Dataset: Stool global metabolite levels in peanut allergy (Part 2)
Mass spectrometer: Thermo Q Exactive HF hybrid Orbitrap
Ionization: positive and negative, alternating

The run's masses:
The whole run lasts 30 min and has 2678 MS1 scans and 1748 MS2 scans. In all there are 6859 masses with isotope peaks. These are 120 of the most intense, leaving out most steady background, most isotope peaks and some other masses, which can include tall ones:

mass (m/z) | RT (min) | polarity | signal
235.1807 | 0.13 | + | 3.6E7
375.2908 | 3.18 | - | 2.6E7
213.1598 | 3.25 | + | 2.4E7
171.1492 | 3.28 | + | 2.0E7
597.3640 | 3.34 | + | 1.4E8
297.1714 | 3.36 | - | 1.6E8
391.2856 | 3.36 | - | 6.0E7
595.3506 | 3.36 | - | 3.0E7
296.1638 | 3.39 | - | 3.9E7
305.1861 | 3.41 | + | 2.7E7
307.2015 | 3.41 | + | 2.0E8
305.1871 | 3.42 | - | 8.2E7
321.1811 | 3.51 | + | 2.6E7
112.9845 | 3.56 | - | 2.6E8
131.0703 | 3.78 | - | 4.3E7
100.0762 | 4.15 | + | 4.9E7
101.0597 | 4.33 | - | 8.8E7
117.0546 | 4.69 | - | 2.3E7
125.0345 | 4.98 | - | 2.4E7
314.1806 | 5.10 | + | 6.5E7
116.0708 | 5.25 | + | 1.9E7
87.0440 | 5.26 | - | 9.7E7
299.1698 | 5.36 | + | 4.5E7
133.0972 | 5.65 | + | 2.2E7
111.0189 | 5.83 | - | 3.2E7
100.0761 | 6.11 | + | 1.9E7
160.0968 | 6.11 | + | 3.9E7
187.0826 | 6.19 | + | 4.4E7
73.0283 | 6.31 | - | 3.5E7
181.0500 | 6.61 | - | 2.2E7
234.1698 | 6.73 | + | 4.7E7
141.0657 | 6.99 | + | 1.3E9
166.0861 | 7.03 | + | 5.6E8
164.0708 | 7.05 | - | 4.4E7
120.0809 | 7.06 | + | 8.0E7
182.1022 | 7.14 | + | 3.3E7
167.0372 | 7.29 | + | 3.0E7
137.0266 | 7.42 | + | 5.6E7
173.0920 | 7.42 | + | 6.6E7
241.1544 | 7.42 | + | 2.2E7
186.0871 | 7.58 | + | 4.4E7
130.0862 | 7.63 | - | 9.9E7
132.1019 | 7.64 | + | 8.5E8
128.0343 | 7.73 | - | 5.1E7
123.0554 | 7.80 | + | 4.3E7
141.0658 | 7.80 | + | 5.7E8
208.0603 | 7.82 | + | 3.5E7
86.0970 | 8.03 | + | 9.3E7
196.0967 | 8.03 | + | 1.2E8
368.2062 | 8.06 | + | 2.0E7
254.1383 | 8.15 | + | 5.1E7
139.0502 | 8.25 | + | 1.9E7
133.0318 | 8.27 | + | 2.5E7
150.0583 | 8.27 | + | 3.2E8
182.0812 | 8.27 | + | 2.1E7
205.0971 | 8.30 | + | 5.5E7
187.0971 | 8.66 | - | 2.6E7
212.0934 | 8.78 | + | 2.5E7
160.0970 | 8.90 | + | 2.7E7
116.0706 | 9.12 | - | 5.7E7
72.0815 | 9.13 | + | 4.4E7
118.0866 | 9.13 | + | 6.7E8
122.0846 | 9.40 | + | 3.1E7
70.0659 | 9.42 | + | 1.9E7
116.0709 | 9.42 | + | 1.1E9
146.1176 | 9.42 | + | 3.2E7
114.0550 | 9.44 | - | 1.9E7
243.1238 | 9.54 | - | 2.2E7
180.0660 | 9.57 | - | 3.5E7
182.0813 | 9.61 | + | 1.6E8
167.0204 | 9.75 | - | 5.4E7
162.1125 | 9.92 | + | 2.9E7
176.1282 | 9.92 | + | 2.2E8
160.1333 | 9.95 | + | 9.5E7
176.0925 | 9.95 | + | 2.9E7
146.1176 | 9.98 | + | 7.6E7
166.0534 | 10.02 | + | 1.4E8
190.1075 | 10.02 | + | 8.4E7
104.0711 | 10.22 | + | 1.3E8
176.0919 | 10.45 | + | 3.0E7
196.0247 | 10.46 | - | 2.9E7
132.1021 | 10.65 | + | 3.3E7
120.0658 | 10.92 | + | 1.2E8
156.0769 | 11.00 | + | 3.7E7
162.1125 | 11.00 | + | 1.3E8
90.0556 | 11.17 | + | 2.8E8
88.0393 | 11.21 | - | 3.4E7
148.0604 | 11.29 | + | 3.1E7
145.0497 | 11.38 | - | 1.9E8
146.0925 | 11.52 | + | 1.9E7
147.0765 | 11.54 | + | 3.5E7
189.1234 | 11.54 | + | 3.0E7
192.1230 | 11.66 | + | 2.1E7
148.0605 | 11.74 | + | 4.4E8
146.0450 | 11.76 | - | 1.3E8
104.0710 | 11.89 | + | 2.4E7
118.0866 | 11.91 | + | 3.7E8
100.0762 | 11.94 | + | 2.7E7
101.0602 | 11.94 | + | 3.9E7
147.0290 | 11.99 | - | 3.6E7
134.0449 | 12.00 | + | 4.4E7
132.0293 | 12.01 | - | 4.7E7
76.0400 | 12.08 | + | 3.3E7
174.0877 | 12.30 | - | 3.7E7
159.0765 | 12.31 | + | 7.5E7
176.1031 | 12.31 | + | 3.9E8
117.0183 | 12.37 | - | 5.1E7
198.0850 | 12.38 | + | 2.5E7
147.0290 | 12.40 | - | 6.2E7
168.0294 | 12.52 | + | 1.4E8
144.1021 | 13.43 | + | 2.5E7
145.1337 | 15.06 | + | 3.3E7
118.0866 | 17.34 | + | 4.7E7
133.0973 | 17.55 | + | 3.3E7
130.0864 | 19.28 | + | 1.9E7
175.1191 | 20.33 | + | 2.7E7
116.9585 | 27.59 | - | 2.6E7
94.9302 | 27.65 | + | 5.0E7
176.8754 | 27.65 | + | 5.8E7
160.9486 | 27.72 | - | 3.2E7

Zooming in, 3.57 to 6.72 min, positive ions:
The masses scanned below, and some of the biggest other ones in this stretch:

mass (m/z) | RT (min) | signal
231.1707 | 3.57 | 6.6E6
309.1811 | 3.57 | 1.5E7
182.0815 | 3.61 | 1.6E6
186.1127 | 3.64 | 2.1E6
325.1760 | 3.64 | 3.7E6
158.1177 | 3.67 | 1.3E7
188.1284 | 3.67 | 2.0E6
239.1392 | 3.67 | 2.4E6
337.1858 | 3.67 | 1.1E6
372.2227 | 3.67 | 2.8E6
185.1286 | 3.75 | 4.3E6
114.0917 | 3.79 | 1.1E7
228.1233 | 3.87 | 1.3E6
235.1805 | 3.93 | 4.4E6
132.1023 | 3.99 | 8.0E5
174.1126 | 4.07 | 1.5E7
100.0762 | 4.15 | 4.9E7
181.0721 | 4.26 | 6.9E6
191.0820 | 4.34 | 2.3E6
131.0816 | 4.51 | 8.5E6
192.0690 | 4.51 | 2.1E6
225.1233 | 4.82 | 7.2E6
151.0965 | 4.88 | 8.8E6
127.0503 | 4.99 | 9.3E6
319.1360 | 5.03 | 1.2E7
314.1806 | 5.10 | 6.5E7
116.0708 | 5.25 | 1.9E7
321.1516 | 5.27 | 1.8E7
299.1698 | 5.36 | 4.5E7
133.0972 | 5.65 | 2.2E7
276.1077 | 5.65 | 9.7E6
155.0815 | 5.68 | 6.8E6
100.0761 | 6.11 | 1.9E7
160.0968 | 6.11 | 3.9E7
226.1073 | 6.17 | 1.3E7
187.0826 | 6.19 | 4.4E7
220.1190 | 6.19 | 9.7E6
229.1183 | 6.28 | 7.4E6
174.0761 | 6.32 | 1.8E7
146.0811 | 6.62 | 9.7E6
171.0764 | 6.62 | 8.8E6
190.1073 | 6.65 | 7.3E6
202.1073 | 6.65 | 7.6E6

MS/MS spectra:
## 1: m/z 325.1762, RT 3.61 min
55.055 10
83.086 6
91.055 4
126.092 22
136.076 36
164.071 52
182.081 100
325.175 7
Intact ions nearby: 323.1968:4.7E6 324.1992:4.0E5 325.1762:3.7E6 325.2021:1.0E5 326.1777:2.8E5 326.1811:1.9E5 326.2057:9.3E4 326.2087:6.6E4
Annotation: Ion formula probably C16H25N2O5+. Another ion of the same compound would help confirm this.
Assigned peaks:
- 55.055 = C4H7+
- 83.086 = C6H11+
- 91.055 = C7H7+
- 126.092 = C7H12NO+
- 136.076 = C8H10NO+
- 164.071 = C9H10NO2+
- 182.081 = C9H12NO3+
- 325.175 = precursor

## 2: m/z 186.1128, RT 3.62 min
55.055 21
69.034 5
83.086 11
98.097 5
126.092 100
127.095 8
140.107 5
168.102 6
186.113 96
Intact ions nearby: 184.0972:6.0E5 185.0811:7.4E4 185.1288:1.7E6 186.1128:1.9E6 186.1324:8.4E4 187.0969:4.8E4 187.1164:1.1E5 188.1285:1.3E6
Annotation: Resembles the [M+H]+ spectrum of Levetiracetam acid (CCC(C(=O)O)N1CCCC1=O, m/z 172.0968); the precursor differs by +CH2. Likely C9H15NO3, observed as [M+H]+. Reads as one more CH2 (methylated form or homolog). The scaffold is a hypothesis.
Assigned peaks:
- 55.055 = C4H7+
- 69.034 = C4H5O+
- 83.086 = C6H11+
- 98.097 = C6H12N+
- 126.092 = C7H12NO+
- 140.107 = C8H14NO+
- 168.102 = C9H14NO2+
- 186.113 = precursor

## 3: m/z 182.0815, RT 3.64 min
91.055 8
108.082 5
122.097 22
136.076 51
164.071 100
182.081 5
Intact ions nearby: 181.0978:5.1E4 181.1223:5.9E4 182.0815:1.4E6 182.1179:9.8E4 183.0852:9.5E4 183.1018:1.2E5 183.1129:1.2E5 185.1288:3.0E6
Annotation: Ion formula C9H12NO3+; adduct and structure open.
Assigned peaks:
- 91.055 = C7H7+
- 108.082 = C7H10N+
- 136.076 = C8H10NO+
- 164.071 = C9H10NO2+
- 182.081 = precursor

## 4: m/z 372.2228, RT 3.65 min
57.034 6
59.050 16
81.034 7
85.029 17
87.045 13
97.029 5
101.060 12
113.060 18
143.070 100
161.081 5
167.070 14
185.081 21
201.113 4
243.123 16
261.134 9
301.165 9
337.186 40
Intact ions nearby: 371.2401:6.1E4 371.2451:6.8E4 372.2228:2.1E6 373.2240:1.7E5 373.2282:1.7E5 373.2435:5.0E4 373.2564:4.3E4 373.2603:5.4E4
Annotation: Ion C15H34NO9+, likely [M+NH4]+ of C15H30O9; structure open.
Assigned peaks:
- 57.034 = C3H5O+
- 59.050 = C3H7O+
- 81.034 = C5H5O+
- 85.029 = C4H5O2+
- 87.045 = C4H7O2+
- 97.029 = C5H5O2+
- 101.060 = C5H9O2+
- 113.060 = C6H9O2+
- 143.070 = C7H11O3+
- 161.081 = C7H13O4+
- 167.070 = C9H11O3+
- 185.081 = C9H13O4+
- 201.113 = C10H17O4+
- 243.123 = C12H19O5+
- 261.134 = C12H21O6+
- 301.165 = C15H25O6+
- 337.186 = C15H29O8+
Structure candidates for C15H30O9 [M+NH4]+, most likely first:
- CC(O)COCC1OC(O)C(OCC(C)O)C(OCC(C)O)C1O, p=11%
- CC(O)COC(C)COCC1OC(O)C(OCC(C)O)C(O)C1O, p=5%
- not listed, p=84%

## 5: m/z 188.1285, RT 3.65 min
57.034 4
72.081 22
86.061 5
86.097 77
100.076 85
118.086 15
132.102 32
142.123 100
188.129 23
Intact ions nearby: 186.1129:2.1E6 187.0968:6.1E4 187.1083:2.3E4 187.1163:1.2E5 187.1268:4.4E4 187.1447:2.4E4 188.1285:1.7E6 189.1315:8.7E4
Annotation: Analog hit: 3-hydroxypentanoyl valine | CCC(O)CC(=O)NC(C(=O)O)C(C)C | [M+H]+ | delta -30.0106 | -CH2O. So [M+H]+ of C9H17NO3. The link is tentative.
Assigned peaks:
- 57.034 = C3H5O+
- 72.081 = C4H10N+
- 86.061 = C4H8NO+
- 86.097 = C5H12N+
- 100.076 = C5H10NO+
- 118.086 = C5H12NO2+
- 132.102 = C6H14NO2+
- 142.123 = C8H16NO+
- 188.129 = precursor

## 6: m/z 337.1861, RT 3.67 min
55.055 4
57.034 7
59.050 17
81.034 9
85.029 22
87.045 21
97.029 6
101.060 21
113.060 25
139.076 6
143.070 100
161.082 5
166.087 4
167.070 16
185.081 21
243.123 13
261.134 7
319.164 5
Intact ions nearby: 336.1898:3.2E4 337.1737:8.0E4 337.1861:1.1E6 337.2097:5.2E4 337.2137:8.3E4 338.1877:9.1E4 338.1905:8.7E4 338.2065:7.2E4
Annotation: Elutes with scan 4, and the two masses fit one molecule, C15H30O9, as [M+NH4]+ there and [M+H-H2O]+ here. Going by this scan only: Candidate ion formulas, none certain: C15H29O8+ 0.83. The first would be C15H28O8 as [M+H]+. Assuming C15H29O8+: assigned product ions: 261.134 C12H21O6+, 243.123 C12H19O5+, 185.081 C9H13O4+, 167.070 C9H11O3+, 161.082 C7H13O4+, 143.070 C7H11O3+, 139.076 C8H11O2+, 113.060 C6H9O2+, 101.060 C5H9O2+, 97.029 C5H5O2+, 87.045 C4H7O2+, 85.029 C4H5O2+, 81.034 C5H5O+, 59.050 C3H7O+, 57.034 C3H5O+, 55.055 C4H7+.

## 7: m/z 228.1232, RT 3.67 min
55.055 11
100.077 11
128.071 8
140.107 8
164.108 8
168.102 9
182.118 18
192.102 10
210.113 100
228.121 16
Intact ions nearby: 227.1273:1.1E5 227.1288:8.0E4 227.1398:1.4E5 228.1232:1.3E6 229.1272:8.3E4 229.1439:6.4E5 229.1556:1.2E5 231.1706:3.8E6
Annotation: Ion C11H18NO4+, likely [M+H]+ of C11H17NO4; structure open.
Assigned peaks:
- 55.055 = C4H7+
- 100.077 = C5H10NO+
- 128.071 = C6H10NO2+
- 140.107 = C8H14NO+
- 164.108 = C10H14NO+
- 168.102 = C9H14NO2+
- 182.118 = C10H16NO2+
- 192.102 = C11H14NO2+
- 210.113 = C11H16NO3+
- 228.121 = precursor

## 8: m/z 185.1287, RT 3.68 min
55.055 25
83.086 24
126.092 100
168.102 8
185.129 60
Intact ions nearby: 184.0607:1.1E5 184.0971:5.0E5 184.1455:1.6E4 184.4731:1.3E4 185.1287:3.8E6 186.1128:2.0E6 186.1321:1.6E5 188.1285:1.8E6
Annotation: Ion C9H17N2O2+, likely [M+H]+ of C9H16N2O2; structure open.
Assigned peaks:
- 55.055 = C4H7+
- 83.086 = C6H11+
- 126.092 = C7H12NO+
- 168.102 = C9H14NO2+
- 185.129 = precursor

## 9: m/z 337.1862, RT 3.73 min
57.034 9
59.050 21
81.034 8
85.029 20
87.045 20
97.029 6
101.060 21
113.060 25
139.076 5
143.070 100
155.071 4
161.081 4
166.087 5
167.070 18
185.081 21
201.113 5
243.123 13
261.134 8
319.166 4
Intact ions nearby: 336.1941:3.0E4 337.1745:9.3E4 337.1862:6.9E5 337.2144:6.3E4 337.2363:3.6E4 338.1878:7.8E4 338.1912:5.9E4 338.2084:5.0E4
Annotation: Elutes with scan 4, and the two masses fit one molecule, C15H30O9, as [M+NH4]+ there and [M+H-H2O]+ here. Going by this scan only: Candidate ion formulas, none certain: C15H29O8+ 0.81; C16H25N4O4+ 0.18. The first would be C15H28O8 as [M+H]+. Assuming C15H29O8+: assigned ions: 261.134 C12H21O6+, 243.123 C12H19O5+, 201.113 C10H17O4+, 185.081 C9H13O4+, 167.070 C9H11O3+, 161.081 C7H13O4+, 155.071 C8H11O3+, 143.070 C7H11O3+, 139.076 C8H11O2+, 113.060 C6H9O2+, 101.060 C5H9O2+, 97.029 C5H5O2+, 87.045 C4H7O2+, 85.029 C4H5O2+, 81.034 C5H5O+, 59.050 C3H7O+, 57.034 C3H5O+.

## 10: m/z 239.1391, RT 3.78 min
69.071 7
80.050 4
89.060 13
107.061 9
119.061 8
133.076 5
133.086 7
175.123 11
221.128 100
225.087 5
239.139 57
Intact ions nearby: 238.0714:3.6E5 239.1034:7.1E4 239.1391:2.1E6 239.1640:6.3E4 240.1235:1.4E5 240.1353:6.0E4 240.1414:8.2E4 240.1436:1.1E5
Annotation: Ion C12H19N2O3+, likely [M+H]+ of C12H18N2O3; structure open. Class: Carboxylic acids and derivatives.
Assigned peaks:
- 69.071 = C5H9+
- 80.050 = C5H6N+
- 107.061 = C6H7N2+
- 119.061 = C7H7N2+
- 133.076 = C8H9N2+
- 175.123 = C11H15N2+
- 221.128 = C12H17N2O2+
- 239.139 = precursor

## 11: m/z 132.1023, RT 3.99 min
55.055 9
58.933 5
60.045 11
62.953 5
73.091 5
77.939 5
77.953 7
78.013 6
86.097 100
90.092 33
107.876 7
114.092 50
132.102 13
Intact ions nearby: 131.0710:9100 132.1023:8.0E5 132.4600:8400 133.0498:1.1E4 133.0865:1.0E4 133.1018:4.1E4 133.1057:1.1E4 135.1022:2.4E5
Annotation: Ion C6H14NO2+, likely [M+H]+ of C6H13NO2; structure open.
Assigned peaks:
- 55.055 = C4H7+
- 60.045 = C2H6NO+
- 86.097 = C5H12N+
- 90.092 = C4H12NO+
- 114.092 = C6H12NO+
- 132.102 = precursor

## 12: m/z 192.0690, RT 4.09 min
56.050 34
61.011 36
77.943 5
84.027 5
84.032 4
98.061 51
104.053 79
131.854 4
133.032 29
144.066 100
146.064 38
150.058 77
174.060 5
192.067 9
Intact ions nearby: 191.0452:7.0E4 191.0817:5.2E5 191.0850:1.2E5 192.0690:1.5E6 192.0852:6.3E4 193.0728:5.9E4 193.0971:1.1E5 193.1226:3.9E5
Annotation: [M+H]+ of N-acetyl-dl-methionine (C7H13NO3S); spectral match. CSCCC(NC(C)=O)C(=O)O The spectrum does not separate it from CCCC(=O)NC(CS)C(=O)O. Compound class: Carboxylic acids and derivatives.
Assigned peaks:
- 56.050 = C3H6N+
- 61.011 = C2H5S+
- 98.061 = C5H8NO+
- 104.053 = C4H10NS+
- 133.032 = C5H9O2S+
- 144.066 = C6H10NO3+
- 146.064 = C6H12NOS+
- 150.058 = C5H12NO2S+
- 192.067 = precursor

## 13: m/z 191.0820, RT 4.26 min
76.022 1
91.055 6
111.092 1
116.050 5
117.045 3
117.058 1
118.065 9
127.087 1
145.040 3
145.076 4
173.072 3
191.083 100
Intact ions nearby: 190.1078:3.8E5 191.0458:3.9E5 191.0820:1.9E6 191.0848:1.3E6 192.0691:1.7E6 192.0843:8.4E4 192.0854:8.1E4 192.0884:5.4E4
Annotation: Ion C10H11N2O2+, likely [M+H]+ of C10H10N2O2; structure open.
Assigned peaks:
- 91.055 = C7H7+
- 116.050 = C8H6N+
- 117.045 = C7H5N2+
- 118.065 = C8H8N+
- 145.040 = C8H5N2O+
- 145.076 = C9H9N2+
- 173.072 = C10H9N2O+
- 191.083 = precursor
Structure candidates for C10H10N2O2 [M+H]+, most likely first:
- 6,7-dimethyl-1,4-dihydroquinoxaline-2,3-dione, Cc1cc2[nH]c(=O)c(=O)[nH]c2cc1C, p=12%
- not listed, p=88%

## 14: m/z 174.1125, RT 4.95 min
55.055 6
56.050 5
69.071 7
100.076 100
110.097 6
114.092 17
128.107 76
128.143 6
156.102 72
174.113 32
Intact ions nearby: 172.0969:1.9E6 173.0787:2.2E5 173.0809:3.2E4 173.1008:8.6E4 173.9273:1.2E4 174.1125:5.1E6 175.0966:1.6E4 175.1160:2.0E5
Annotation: Ion C8H16NO3+, likely [M+H]+ of C8H15NO3; structure open.
Assigned peaks:
- 55.055 = C4H7+
- 56.050 = C3H6N+
- 69.071 = C5H9+
- 100.076 = C5H10NO+
- 110.097 = C7H12N+
- 114.092 = C6H12NO+
- 128.107 = C7H14NO+
- 156.102 = C8H14NO2+
- 174.113 = precursor

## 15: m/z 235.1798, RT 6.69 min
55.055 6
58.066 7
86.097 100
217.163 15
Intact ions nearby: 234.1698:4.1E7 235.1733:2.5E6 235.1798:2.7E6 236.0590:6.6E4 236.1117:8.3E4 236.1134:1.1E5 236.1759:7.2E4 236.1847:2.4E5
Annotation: Candidate ion formulas, none certain: C14H23N2O+ 0.80. The first would be C14H22N2O as [M+H]+. Assuming C14H23N2O+: peaks explained: 86.097 C5H12N+, 58.066 C3H8N+, 55.055 C4H7+.

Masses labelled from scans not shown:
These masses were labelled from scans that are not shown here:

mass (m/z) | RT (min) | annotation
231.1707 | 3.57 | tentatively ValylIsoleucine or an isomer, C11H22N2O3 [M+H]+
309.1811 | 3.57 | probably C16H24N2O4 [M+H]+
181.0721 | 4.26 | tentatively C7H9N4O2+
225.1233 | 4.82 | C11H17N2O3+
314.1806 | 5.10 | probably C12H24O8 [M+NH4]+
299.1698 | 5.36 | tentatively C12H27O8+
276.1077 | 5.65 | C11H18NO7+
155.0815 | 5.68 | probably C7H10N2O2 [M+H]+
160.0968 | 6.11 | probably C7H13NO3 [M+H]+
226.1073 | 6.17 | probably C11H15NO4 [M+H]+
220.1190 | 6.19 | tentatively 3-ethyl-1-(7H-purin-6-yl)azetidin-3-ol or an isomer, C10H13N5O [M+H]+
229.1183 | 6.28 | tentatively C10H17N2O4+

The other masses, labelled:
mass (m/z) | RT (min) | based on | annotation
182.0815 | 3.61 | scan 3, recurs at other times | C9H12NO3+ (perhaps background, or a peak's tail)
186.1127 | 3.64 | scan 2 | probably C9H15NO3 [M+H]+
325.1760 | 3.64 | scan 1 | tentatively C16H25N2O5+
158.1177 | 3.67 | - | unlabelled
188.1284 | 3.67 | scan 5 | probably C9H17NO3 [M+H]+
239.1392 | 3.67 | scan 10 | probably C12H18N2O3 [M+H]+
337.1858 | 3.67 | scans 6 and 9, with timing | probably [M+H-H2O]+ of the molecule that gives 372.2227 (C15H30O9)
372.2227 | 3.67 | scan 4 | probably C15H30O9 [M+NH4]+
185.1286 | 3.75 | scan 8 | probably C9H16N2O2 [M+H]+
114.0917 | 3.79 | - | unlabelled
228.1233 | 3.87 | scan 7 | probably C11H17NO4 [M+H]+
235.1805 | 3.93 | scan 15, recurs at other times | unlabelled (perhaps background, or a peak's tail)
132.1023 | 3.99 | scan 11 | probably C6H13NO2 [M+H]+
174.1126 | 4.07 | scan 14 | probably C8H15NO3 [M+H]+
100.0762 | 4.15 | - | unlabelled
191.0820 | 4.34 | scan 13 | probably C10H10N2O2 [M+H]+
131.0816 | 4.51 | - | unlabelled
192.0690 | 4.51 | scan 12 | putatively N-acetyl-dl-methionine or an isomer, C7H13NO3S [M+H]+
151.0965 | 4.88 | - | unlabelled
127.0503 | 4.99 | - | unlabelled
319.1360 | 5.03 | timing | probably [M+Na]+ of the molecule that gives 314.1806 (C12H24O8)
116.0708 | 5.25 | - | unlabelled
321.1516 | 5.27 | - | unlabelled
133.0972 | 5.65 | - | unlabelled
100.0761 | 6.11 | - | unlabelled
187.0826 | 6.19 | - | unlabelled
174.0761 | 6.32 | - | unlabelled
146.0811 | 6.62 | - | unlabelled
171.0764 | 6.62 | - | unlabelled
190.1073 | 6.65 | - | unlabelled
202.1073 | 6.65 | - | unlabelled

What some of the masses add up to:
- At 3.67 min, 2 masses probably come from one molecule, C15H30O9: 372.2227 [M+NH4]+ and 337.1858 [M+H-H2O]+.
- At 5.10 min, 2 masses probably come from one molecule, C12H24O8: 314.1806 [M+NH4]+ and 319.1360 [M+Na]+.